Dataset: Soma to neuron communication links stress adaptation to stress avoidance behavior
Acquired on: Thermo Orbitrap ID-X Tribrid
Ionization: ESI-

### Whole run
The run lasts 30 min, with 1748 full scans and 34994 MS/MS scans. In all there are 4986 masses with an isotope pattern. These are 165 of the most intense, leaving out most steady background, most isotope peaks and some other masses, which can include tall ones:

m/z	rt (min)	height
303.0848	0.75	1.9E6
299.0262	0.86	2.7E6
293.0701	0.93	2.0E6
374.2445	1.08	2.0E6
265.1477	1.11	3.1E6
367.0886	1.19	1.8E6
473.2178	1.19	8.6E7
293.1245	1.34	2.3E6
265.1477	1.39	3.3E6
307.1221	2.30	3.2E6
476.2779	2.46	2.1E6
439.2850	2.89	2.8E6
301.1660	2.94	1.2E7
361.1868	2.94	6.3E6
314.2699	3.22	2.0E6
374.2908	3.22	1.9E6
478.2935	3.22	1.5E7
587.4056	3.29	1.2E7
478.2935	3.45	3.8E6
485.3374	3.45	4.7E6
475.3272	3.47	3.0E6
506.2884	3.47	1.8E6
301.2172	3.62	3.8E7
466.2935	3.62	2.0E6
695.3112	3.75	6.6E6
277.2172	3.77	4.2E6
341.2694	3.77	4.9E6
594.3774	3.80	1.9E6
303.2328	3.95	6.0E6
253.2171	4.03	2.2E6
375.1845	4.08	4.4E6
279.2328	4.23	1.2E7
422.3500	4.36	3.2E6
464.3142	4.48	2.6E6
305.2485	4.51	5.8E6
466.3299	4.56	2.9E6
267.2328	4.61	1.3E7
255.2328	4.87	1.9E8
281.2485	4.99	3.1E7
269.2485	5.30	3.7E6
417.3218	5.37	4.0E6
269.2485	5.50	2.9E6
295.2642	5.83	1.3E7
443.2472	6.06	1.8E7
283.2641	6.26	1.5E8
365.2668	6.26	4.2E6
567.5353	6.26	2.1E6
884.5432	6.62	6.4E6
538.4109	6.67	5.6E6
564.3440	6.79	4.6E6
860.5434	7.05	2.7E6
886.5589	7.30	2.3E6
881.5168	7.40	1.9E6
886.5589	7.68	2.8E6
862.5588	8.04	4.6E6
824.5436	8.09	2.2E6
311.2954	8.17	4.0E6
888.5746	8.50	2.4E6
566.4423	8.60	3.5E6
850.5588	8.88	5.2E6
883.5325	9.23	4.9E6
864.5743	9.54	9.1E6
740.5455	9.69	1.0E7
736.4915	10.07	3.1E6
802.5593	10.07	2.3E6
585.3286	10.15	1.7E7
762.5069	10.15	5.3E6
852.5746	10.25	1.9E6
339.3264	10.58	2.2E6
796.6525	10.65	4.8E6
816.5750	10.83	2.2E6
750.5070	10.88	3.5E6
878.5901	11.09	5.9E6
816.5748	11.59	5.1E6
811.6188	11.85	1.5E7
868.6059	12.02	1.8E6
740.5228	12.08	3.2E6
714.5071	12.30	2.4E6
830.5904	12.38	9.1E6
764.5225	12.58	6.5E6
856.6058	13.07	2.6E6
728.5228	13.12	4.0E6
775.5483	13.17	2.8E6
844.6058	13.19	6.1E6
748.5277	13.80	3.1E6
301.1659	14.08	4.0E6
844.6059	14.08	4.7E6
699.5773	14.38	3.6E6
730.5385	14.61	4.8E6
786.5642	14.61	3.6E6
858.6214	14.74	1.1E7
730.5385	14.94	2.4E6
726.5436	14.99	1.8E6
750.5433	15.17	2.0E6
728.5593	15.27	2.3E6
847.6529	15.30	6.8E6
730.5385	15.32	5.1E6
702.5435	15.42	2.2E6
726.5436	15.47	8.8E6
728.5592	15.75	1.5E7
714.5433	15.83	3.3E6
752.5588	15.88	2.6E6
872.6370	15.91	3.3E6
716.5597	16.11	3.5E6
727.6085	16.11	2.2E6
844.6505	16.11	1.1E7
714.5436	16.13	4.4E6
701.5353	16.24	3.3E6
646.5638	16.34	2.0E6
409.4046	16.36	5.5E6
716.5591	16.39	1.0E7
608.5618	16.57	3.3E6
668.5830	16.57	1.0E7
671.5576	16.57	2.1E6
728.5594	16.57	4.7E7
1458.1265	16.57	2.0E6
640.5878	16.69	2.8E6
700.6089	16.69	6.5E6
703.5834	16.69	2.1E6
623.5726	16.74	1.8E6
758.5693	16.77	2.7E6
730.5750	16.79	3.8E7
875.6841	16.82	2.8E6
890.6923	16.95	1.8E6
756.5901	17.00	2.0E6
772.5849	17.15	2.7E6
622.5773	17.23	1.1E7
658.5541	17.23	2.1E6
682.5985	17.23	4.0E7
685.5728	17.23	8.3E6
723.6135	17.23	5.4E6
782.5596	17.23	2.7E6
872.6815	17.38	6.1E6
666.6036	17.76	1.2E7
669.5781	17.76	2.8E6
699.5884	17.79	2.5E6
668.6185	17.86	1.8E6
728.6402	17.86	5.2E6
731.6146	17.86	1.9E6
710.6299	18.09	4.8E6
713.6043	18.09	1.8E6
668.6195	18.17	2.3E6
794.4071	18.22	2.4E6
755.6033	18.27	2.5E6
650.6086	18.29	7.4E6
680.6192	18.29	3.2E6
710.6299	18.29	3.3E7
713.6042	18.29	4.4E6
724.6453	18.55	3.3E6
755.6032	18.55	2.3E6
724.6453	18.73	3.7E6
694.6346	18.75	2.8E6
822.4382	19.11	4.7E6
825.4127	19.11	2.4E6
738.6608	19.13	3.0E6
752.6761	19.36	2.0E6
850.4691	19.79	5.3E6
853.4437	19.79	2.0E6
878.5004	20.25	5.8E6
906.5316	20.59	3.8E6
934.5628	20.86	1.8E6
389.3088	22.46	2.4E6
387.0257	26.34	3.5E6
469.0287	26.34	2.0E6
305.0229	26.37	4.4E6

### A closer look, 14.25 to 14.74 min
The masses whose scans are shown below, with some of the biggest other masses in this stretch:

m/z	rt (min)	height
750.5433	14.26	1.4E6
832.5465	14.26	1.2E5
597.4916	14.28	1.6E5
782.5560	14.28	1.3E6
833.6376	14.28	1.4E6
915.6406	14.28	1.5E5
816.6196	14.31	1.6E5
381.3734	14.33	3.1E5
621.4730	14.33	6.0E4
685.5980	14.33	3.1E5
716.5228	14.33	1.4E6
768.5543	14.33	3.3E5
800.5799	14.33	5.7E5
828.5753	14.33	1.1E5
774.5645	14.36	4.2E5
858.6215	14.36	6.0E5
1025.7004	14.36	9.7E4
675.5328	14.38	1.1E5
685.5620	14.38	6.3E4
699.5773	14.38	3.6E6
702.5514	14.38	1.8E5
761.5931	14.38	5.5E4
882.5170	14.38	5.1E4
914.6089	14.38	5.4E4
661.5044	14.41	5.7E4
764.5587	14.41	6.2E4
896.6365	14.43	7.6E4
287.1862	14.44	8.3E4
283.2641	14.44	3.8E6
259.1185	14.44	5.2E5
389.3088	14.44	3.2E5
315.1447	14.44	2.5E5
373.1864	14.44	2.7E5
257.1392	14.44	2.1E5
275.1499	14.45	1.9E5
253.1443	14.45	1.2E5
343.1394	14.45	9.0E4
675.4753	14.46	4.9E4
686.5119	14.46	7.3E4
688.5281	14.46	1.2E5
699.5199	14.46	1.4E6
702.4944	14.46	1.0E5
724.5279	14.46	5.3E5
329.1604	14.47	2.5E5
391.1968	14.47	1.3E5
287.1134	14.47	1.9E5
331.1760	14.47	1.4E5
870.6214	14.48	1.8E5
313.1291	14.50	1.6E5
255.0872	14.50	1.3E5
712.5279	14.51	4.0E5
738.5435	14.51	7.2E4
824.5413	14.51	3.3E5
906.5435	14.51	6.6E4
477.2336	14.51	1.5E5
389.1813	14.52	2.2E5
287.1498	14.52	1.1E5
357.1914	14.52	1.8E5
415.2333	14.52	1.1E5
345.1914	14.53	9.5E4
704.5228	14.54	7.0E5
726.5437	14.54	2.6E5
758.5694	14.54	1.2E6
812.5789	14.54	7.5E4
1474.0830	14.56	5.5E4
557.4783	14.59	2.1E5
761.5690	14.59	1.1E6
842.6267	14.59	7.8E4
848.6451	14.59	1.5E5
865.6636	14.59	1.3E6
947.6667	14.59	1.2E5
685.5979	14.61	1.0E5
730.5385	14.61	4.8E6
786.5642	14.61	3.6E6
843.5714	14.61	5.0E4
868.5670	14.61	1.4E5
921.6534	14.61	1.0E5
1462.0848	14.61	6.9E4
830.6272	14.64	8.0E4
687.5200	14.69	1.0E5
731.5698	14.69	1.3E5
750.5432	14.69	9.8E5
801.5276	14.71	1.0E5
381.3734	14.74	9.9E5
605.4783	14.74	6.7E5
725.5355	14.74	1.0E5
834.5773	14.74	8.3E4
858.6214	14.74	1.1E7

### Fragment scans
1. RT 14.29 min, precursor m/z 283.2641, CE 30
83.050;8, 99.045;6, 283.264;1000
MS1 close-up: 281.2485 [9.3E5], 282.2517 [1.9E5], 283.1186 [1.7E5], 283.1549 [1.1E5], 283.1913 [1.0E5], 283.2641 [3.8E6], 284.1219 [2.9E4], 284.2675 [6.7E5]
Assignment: Composition C18H35O2-; not identified further. Estimated probability 1.00. Likely class: Fatty Acyls. Possibly formed in the source.
Assigned peaks:
  283.264 C18H35O2- (precursor)
  99.045 C5H7O2- (loss of C13H28)
  83.050 C5H7O-

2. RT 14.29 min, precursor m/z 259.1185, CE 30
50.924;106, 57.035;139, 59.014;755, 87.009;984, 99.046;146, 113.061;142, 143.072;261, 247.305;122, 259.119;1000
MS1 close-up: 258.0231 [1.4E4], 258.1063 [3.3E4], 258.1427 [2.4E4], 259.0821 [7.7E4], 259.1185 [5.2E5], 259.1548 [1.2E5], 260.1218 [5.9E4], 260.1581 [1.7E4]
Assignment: Composition C12H19O6-; not identified further. Estimated probability 1.00.
Assigned peaks:
  259.119 C12H19O6- (precursor)
  143.072 C7H11O3- (loss of C5H8O3)
  113.061 C6H9O2- (loss of C6H10O4)
  99.046 C5H7O2- (loss of C7H12O4)
  87.009 C3H3O3- (loss of C9H16O3)
  59.014 C2H3O2-
  57.035 C3H5O-

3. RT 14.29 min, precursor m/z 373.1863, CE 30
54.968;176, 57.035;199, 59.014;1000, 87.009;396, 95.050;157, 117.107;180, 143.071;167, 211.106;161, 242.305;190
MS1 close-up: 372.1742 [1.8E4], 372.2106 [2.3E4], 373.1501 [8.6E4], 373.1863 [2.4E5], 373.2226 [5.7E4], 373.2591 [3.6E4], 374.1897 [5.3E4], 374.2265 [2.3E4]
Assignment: Composition C18H29O8-; not identified further. Estimated probability 0.97.
Assigned peaks:
  143.071 C7H11O3-
  95.050 C6H7O-
  87.009 C3H3O3-
  59.014 C2H3O2-
  57.035 C3H5O-

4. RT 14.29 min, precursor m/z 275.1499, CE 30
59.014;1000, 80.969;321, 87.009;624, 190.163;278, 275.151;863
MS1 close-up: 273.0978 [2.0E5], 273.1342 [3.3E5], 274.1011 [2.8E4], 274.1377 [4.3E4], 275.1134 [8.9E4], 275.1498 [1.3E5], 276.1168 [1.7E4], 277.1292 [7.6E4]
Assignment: Composition C13H23O6-; not identified further. Estimated probability 0.93.
Assigned peaks:
  275.151 C13H23O6- (precursor)
  87.009 C3H3O3- (loss of C10H20O3)
  59.014 C2H3O2-

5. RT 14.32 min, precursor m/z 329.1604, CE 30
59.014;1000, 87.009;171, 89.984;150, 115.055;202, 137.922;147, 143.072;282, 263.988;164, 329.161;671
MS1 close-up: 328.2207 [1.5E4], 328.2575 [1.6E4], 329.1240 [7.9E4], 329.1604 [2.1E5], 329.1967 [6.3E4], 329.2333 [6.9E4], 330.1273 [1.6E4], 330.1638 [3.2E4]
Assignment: Composition C16H25O7-; not identified further. This scan alone may not settle the call. Estimated probability 0.91. The spectrum may be mixed.
Assigned peaks:
  329.161 C16H25O7- (precursor)
  143.072 C7H11O3- (loss of C9H14O4)
  115.055 C9H7-
  87.009 C3H3O3-
  59.014 C2H3O2-

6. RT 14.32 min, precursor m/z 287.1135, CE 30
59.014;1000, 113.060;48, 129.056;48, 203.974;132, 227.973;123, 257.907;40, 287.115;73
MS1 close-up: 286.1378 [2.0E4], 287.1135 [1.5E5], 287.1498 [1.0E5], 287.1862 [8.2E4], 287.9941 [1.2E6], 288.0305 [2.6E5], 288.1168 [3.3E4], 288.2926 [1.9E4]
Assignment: Ion formula probably C13H19O7-. Estimated probability 0.56. The spectrum may be mixed.
Assigned peaks:
  287.115 C13H19O7- (precursor)
  129.056 C6H9O3- (loss of C7H10O4)
  113.060 C6H9O2- (loss of C7H10O5)
  59.014 C2H3O2-

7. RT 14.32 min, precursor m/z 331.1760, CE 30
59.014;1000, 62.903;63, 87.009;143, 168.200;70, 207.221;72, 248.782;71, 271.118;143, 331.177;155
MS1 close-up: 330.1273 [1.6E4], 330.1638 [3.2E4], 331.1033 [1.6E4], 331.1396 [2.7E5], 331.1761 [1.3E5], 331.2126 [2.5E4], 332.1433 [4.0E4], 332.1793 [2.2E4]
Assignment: Composition C16H27O7-; not identified further. Estimated probability 0.98.
Assigned peaks:
  331.177 C16H27O7- (precursor)
  271.118 C13H19O6- (loss of C3H8O)
  87.009 C3H3O3-
  59.014 C2H3O2-

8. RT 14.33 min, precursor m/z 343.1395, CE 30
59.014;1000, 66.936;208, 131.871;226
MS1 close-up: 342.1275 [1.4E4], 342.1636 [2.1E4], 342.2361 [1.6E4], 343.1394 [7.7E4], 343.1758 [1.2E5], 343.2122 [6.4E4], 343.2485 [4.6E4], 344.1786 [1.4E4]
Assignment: Ion formula probably C16H23O8-. Estimated probability 0.85. The spectrum may be mixed.
Assigned peaks:
  59.014 C2H3O2-

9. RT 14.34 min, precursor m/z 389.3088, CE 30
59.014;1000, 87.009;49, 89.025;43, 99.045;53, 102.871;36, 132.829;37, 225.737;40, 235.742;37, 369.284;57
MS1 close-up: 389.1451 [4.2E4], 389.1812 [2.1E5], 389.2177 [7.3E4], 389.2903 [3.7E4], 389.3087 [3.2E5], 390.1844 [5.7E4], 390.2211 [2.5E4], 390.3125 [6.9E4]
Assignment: Tentative formulas, best first: C22H45O3S-, score 0.74. If right, neutral C22H46O3S, [M-H]-. Under C22H45O3S-: assigned ions: 99.045 C5H7O2-, 89.025 C3H5O3-, 87.009 C3H3O3-, 59.014 C2H3O2-. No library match. The spectrum may be mixed.

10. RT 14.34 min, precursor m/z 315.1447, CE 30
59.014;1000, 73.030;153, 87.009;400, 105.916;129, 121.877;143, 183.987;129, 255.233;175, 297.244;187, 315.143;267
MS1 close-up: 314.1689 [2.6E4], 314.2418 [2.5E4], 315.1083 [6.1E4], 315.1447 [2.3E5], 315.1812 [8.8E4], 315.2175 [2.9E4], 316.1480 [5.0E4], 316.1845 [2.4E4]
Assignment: Ion formula probably C15H23O7-. This scan alone may not settle the call. Estimated probability 0.90.
Assigned peaks:
  315.143 C15H23O7- (precursor)
  87.009 C3H3O3-
  73.030 C3H5O2-
  59.014 C2H3O2-

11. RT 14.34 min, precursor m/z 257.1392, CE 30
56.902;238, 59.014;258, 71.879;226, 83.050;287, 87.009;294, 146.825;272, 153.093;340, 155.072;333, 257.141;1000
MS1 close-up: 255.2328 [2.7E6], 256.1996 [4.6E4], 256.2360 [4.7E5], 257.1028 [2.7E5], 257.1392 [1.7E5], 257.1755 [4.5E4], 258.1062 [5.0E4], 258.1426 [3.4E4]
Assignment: Composition C13H21O5-; not identified further. This scan alone may not settle the call. Estimated probability 0.95. The spectrum may be mixed.
Assigned peaks:
  257.141 C13H21O5- (precursor)
  155.072 C8H11O3- (loss of C5H10O2)
  87.009 C3H3O3- (loss of C10H18O2)
  83.050 C5H7O- (loss of C8H14O4)
  59.014 C2H3O2- (loss of C11H18O3)

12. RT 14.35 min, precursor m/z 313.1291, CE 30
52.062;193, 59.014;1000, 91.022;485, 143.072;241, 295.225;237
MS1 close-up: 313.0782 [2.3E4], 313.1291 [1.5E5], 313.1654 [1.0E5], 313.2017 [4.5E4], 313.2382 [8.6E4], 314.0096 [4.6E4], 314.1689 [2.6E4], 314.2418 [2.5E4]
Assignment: Ion formula probably C15H21O7-. This scan alone may not settle the call. Estimated probability 0.83. The spectrum may be mixed.
Assigned peaks:
  143.072 C7H11O3- (loss of C8H10O4)
  59.014 C2H3O2-

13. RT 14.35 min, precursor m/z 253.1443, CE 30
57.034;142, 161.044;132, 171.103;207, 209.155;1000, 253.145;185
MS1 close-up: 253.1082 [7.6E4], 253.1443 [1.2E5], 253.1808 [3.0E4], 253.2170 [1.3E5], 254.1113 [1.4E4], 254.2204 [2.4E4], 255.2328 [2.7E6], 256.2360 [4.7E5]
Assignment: Tentatively C=C1C(=O)OC(CCCCCCCC)C1C(=O)O or a related isomer (C14H22O4, [M-H]-). Estimated probability 0.59. The spectrum may be mixed.
Assigned peaks:
  253.145 C14H21O4- (precursor)
  209.155 C13H21O2- (loss of CO2)
  171.103 C9H15O3- (loss of C5H6O)
  57.034 C3H5O- (loss of C11H16O3)
Structure candidates for C14H22O4 [M-H]-, most likely first:
  C=C1C(=O)OC(CCCCCCCC)C1C(=O)O 0.21
  something else 0.79

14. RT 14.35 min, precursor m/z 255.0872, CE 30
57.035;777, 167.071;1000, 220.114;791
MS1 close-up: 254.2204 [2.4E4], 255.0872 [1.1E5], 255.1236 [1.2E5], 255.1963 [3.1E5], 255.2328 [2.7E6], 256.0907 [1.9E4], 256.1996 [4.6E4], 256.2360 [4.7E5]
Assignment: Ion formula probably C12H15O6-. Estimated probability 0.87. The spectrum may be mixed.
Assigned peaks:
  167.071 C9H11O3- (loss of C3H4O3)
  57.035 C3H5O- (loss of C9H10O5)

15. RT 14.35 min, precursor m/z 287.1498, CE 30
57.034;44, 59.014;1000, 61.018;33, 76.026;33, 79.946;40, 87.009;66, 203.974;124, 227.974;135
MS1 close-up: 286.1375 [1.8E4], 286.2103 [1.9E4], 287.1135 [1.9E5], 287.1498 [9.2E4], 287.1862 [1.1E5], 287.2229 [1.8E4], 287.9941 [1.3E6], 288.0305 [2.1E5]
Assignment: Ion formula probably C14H23O6-. Estimated probability 0.57. The spectrum may be mixed.
Assigned peaks:
  87.009 C3H3O3-
  59.014 C2H3O2-
  57.034 C3H5O-

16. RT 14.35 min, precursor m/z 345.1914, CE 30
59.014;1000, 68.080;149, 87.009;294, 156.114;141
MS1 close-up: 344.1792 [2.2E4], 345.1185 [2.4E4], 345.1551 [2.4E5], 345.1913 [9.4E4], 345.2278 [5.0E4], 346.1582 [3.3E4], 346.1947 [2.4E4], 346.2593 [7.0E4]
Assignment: Ion formula probably C17H29O7-. Estimated probability 0.76. The spectrum may be mixed.
Assigned peaks:
  87.009 C3H3O3-
  59.014 C2H3O2-

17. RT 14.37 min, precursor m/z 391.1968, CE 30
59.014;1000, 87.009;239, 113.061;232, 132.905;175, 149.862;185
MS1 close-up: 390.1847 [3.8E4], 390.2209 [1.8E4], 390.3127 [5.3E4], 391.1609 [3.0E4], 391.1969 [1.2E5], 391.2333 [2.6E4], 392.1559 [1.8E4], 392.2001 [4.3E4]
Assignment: Ion formula probably C18H31O9-. Estimated probability 0.79.
Assigned peaks:
  113.061 C6H9O2-
  87.009 C3H3O3-
  59.014 C2H3O2-

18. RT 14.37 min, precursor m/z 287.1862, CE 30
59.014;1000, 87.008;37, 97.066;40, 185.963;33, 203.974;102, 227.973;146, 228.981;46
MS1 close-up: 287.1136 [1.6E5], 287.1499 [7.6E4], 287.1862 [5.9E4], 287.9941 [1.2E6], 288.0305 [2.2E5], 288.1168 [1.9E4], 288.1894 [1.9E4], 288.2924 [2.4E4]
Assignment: Ion formula probably C15H27O5-. This ion alone may not settle the call. Estimated probability 0.80. The spectrum may be mixed.
Assigned peaks:
  97.066 C6H9O- (loss of C9H18O4)
  59.014 C2H3O2-

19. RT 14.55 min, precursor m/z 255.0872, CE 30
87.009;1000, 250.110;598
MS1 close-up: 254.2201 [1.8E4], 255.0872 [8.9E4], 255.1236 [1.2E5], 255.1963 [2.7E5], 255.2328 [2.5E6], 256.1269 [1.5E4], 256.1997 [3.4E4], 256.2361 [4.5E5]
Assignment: Ion formula probably C12H15O6-. This scan alone may not settle the call. Estimated probability 0.88. The spectrum may be mixed.
Assigned peaks:
  87.009 C3H3O3- (loss of C9H12O3)

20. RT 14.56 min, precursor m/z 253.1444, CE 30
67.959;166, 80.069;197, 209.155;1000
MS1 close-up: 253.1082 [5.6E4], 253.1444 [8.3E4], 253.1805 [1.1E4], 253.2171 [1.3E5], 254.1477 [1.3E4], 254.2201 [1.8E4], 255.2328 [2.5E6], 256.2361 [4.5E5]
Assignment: C14H21O4-; most likely C14H22O4 as [M-H]-. No structure assigned. Estimated probability 0.84. The spectrum may be mixed.
Assigned peaks:
  209.155 C13H21O2- (loss of CO2)
Structure candidates for C14H22O4 [M-H]-, most likely first:
  C=C1C(=O)OC(CCCCCCCC)C1C(=O)O 0.26
  4-methyl-2-octyl-5-oxo-2H-furan-3-carboxylic acid, CCCCCCCCC1OC(=O)C(C)=C1C(=O)O 0.03
  something else 0.71

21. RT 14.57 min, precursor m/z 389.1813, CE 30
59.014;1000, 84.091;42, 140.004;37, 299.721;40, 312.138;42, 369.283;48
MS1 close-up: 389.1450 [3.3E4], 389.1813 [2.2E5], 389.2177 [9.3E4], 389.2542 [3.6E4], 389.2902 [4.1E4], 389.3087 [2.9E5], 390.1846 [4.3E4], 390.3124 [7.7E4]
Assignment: Ion formula probably C18H29O9-. Estimated probability 0.65. The spectrum may be mixed.
Assigned peaks:
  59.014 C2H3O2-

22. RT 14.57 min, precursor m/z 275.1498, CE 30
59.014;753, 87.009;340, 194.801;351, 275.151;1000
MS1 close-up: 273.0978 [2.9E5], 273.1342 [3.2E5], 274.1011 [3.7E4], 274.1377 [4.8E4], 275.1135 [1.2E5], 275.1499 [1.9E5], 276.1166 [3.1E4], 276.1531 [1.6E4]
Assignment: Ion formula probably C13H23O6-. Estimated probability 0.60.
Assigned peaks:
  275.151 C13H23O6- (precursor)
  87.009 C3H3O3- (loss of C10H20O3)
  59.014 C2H3O2-

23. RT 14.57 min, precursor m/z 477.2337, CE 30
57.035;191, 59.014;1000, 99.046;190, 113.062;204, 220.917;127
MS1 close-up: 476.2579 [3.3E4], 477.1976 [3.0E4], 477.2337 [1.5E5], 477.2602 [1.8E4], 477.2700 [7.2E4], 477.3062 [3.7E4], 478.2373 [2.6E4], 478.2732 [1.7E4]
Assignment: Ion formula probably C22H37O11-. Estimated probability 0.86. The spectrum may be mixed.
Assigned peaks:
  113.062 C6H9O2-
  99.046 C5H7O2-
  59.014 C2H3O2-
  57.035 C3H5O-

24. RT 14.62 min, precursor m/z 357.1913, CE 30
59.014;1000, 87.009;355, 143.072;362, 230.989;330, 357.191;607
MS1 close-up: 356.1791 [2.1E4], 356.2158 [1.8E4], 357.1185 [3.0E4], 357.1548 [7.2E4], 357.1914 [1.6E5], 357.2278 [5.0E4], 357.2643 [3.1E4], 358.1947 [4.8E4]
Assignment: Composition C18H29O7-; not identified further. Estimated probability 0.96.
Assigned peaks:
  357.191 C18H29O7- (precursor)
  143.072 C7H11O3-
  87.009 C3H3O3-
  59.014 C2H3O2-

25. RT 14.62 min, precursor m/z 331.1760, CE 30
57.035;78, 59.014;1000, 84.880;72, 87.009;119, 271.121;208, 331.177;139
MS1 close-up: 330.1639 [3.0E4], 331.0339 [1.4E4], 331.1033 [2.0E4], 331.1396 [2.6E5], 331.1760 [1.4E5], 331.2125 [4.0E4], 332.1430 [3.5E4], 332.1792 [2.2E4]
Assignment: Composition C16H27O7-; not identified further. Estimated probability 0.98.
Assigned peaks:
  331.177 C16H27O7- (precursor)
  87.009 C3H3O3-
  59.014 C2H3O2-
  57.035 C3H5O-

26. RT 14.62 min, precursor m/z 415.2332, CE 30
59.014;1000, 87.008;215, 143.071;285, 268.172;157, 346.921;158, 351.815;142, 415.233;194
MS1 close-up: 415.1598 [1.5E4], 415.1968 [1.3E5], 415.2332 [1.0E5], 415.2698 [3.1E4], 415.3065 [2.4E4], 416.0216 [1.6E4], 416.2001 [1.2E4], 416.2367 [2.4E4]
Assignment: Composition C21H35O8-; not identified further. Estimated probability 0.98.
Assigned peaks:
  415.233 C21H35O8- (precursor)
  143.071 C7H11O3-
  87.008 C3H3O3-
  59.014 C2H3O2-

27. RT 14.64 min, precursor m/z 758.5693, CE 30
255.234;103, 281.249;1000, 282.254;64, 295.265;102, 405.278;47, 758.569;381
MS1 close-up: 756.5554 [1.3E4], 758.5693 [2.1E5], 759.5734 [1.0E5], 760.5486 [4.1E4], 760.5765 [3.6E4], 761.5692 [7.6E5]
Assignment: C42H81NO8P-; most likely C42H82NO8P as [M-H]-. No structure assigned. Estimated probability 0.96.
Assigned peaks:
  758.569 C42H81NO8P- (precursor)
  405.278 C21H42O5P-
  281.249 C18H33O2-

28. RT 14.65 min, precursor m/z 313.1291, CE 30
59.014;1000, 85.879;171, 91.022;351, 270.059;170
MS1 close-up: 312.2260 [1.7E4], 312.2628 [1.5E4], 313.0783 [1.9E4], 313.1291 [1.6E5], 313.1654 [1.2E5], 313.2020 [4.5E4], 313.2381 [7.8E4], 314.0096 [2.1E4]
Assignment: Ion formula probably C15H21O7-. This scan alone may not settle the call. Estimated probability 0.71. The spectrum may be mixed.
Assigned peaks:
  59.014 C2H3O2-

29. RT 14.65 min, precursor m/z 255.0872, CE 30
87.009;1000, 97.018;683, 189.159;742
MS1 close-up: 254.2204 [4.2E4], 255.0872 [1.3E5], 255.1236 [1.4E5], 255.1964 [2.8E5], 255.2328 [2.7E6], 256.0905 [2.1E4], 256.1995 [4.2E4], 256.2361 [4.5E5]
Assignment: Ion formula probably C12H15O6-. The spectrum may be mixed.

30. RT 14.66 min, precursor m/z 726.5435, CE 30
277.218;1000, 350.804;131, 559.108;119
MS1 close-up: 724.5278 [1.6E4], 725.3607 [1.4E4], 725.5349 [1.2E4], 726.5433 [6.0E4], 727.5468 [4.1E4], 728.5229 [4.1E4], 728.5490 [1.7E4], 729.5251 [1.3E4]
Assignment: Probably PE O-36:3, C41H78NO7P, as [M-H]-. Estimated probability 0.72.
Assigned peaks:
  277.218 C18H29O2-

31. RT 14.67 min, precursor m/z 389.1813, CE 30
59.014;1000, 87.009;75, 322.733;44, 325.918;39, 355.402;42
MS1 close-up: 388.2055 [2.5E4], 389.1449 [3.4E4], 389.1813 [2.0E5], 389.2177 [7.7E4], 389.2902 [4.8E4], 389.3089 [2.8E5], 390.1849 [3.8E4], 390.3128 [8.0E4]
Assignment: Composition C18H29O9-; not identified further. Estimated probability 0.96.
Assigned peaks:
  87.009 C3H3O3-
  59.014 C2H3O2-

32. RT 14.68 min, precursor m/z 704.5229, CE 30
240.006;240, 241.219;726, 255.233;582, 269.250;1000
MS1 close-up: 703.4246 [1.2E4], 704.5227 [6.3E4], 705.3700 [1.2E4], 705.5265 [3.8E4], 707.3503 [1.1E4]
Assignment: Composition C38H75NO8P-; not identified further.

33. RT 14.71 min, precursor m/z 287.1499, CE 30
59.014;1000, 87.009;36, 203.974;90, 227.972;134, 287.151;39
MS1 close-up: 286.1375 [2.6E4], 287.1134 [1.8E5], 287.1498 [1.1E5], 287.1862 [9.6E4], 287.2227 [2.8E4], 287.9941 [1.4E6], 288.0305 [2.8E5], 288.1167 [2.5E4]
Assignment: Ion formula probably C14H23O6-. Estimated probability 0.57. The spectrum may be mixed.
Assigned peaks:
  287.151 C14H23O6- (precursor)
  59.014 C2H3O2-

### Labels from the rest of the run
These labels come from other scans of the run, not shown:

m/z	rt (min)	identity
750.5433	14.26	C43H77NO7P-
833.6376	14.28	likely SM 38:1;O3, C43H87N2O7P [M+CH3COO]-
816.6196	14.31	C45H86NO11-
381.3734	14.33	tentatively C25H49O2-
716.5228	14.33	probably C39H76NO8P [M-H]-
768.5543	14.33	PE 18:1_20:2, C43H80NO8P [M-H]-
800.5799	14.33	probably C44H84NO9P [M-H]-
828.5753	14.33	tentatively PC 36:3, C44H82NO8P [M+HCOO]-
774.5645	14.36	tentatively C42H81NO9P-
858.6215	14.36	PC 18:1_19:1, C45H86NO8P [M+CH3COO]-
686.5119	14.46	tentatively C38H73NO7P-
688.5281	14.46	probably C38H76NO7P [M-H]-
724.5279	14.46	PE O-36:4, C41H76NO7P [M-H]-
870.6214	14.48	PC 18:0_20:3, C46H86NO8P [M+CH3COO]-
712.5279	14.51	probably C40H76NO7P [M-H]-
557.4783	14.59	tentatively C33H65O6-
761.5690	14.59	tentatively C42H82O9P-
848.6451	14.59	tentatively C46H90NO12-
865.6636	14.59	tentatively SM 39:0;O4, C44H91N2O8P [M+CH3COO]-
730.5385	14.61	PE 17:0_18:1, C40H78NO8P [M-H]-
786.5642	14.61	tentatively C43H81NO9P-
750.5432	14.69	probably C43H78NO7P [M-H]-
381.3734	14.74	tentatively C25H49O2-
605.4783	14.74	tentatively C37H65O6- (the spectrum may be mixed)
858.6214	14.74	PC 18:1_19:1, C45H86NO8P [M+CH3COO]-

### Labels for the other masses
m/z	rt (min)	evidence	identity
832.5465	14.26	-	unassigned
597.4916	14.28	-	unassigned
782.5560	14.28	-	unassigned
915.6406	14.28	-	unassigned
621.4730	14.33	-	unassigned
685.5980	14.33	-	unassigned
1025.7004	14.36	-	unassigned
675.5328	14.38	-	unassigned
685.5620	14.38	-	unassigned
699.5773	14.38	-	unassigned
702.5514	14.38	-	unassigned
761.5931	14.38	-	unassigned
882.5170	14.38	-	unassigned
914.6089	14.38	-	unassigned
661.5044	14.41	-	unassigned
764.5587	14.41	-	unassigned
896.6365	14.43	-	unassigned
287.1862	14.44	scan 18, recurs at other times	tentatively C15H27O5- (the spectrum may be mixed) (perhaps background, or a peak's tail)
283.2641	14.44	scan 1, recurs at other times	C18H35O2- (perhaps background, or a peak's tail)
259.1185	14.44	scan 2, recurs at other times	C12H19O6- (perhaps background, or a peak's tail)
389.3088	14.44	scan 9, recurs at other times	unassigned (perhaps background, or a peak's tail)
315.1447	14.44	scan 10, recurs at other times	tentatively C15H23O7- (perhaps background, or a peak's tail)
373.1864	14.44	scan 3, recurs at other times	C18H29O8- (perhaps background, or a peak's tail)
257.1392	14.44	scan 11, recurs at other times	probably C13H21O5- (the spectrum may be mixed) (perhaps background, or a peak's tail)
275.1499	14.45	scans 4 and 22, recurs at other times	C13H23O6- (perhaps background, or a peak's tail)
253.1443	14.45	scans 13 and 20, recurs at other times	tentatively C=C1C(=O)OC(CCCCCCCC)C1C(=O)O or an isomer, C14H22O4 [M-H]- (the spectrum may be mixed) (perhaps background, or a peak's tail)
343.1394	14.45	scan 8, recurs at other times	tentatively C16H23O8- (the spectrum may be mixed) (perhaps background, or a peak's tail)
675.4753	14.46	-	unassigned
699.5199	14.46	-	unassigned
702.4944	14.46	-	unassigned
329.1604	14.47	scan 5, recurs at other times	probably C16H25O7- (the spectrum may be mixed) (perhaps background, or a peak's tail)
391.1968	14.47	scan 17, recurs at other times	tentatively C18H31O9- (perhaps background, or a peak's tail)
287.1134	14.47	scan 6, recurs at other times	tentatively C13H19O7- (the spectrum may be mixed) (perhaps background, or a peak's tail)
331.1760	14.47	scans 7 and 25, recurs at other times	C16H27O7- (perhaps background, or a peak's tail)
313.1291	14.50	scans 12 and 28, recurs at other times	tentatively C15H21O7- (the spectrum may be mixed) (perhaps background, or a peak's tail)
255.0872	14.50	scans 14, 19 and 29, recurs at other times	tentatively C12H15O6- (the spectrum may be mixed) (perhaps background, or a peak's tail)
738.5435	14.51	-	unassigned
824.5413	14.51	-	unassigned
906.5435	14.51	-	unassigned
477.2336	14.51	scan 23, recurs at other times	tentatively C22H37O11- (the spectrum may be mixed) (perhaps background, or a peak's tail)
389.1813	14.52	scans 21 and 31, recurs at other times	tentatively C18H29O9- (the spectrum may be mixed) (perhaps background, or a peak's tail)
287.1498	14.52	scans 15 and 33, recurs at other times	tentatively C14H23O6- (the spectrum may be mixed) (perhaps background, or a peak's tail)
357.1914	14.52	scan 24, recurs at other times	C18H29O7- (perhaps background, or a peak's tail)
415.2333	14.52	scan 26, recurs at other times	C21H35O8- (perhaps background, or a peak's tail)
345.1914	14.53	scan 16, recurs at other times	tentatively C17H29O7- (the spectrum may be mixed) (perhaps background, or a peak's tail)
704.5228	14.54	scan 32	probably C38H75NO8P-
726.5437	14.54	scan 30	likely PE O-36:3, C41H78NO7P [M-H]-
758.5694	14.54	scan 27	probably C42H82NO8P [M-H]-
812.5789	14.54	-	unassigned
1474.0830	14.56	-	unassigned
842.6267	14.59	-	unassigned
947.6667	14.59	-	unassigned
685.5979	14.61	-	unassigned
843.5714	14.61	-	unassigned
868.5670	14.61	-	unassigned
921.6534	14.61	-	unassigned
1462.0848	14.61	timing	probably [2M-H]- of the molecule that gives 730.5385 (PE 17:0_18:1)
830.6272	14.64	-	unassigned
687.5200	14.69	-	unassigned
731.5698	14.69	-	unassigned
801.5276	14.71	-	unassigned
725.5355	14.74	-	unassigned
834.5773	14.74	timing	probably [M+Cl]- of the molecule that gives 858.6214 (PC 18:1_19:1)

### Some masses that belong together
- At 14.61 min, 2 masses probably come from one molecule, PE 17:0_18:1 (C40H78NO8P): 730.5385 [M-H]- and 1462.0848 [2M-H]-.
- At 14.74 min, 2 masses probably come from one molecule, PC 18:1_19:1 (C45H86NO8P): 858.6214 [M+CH3COO]- and 834.5773 [M+Cl]-.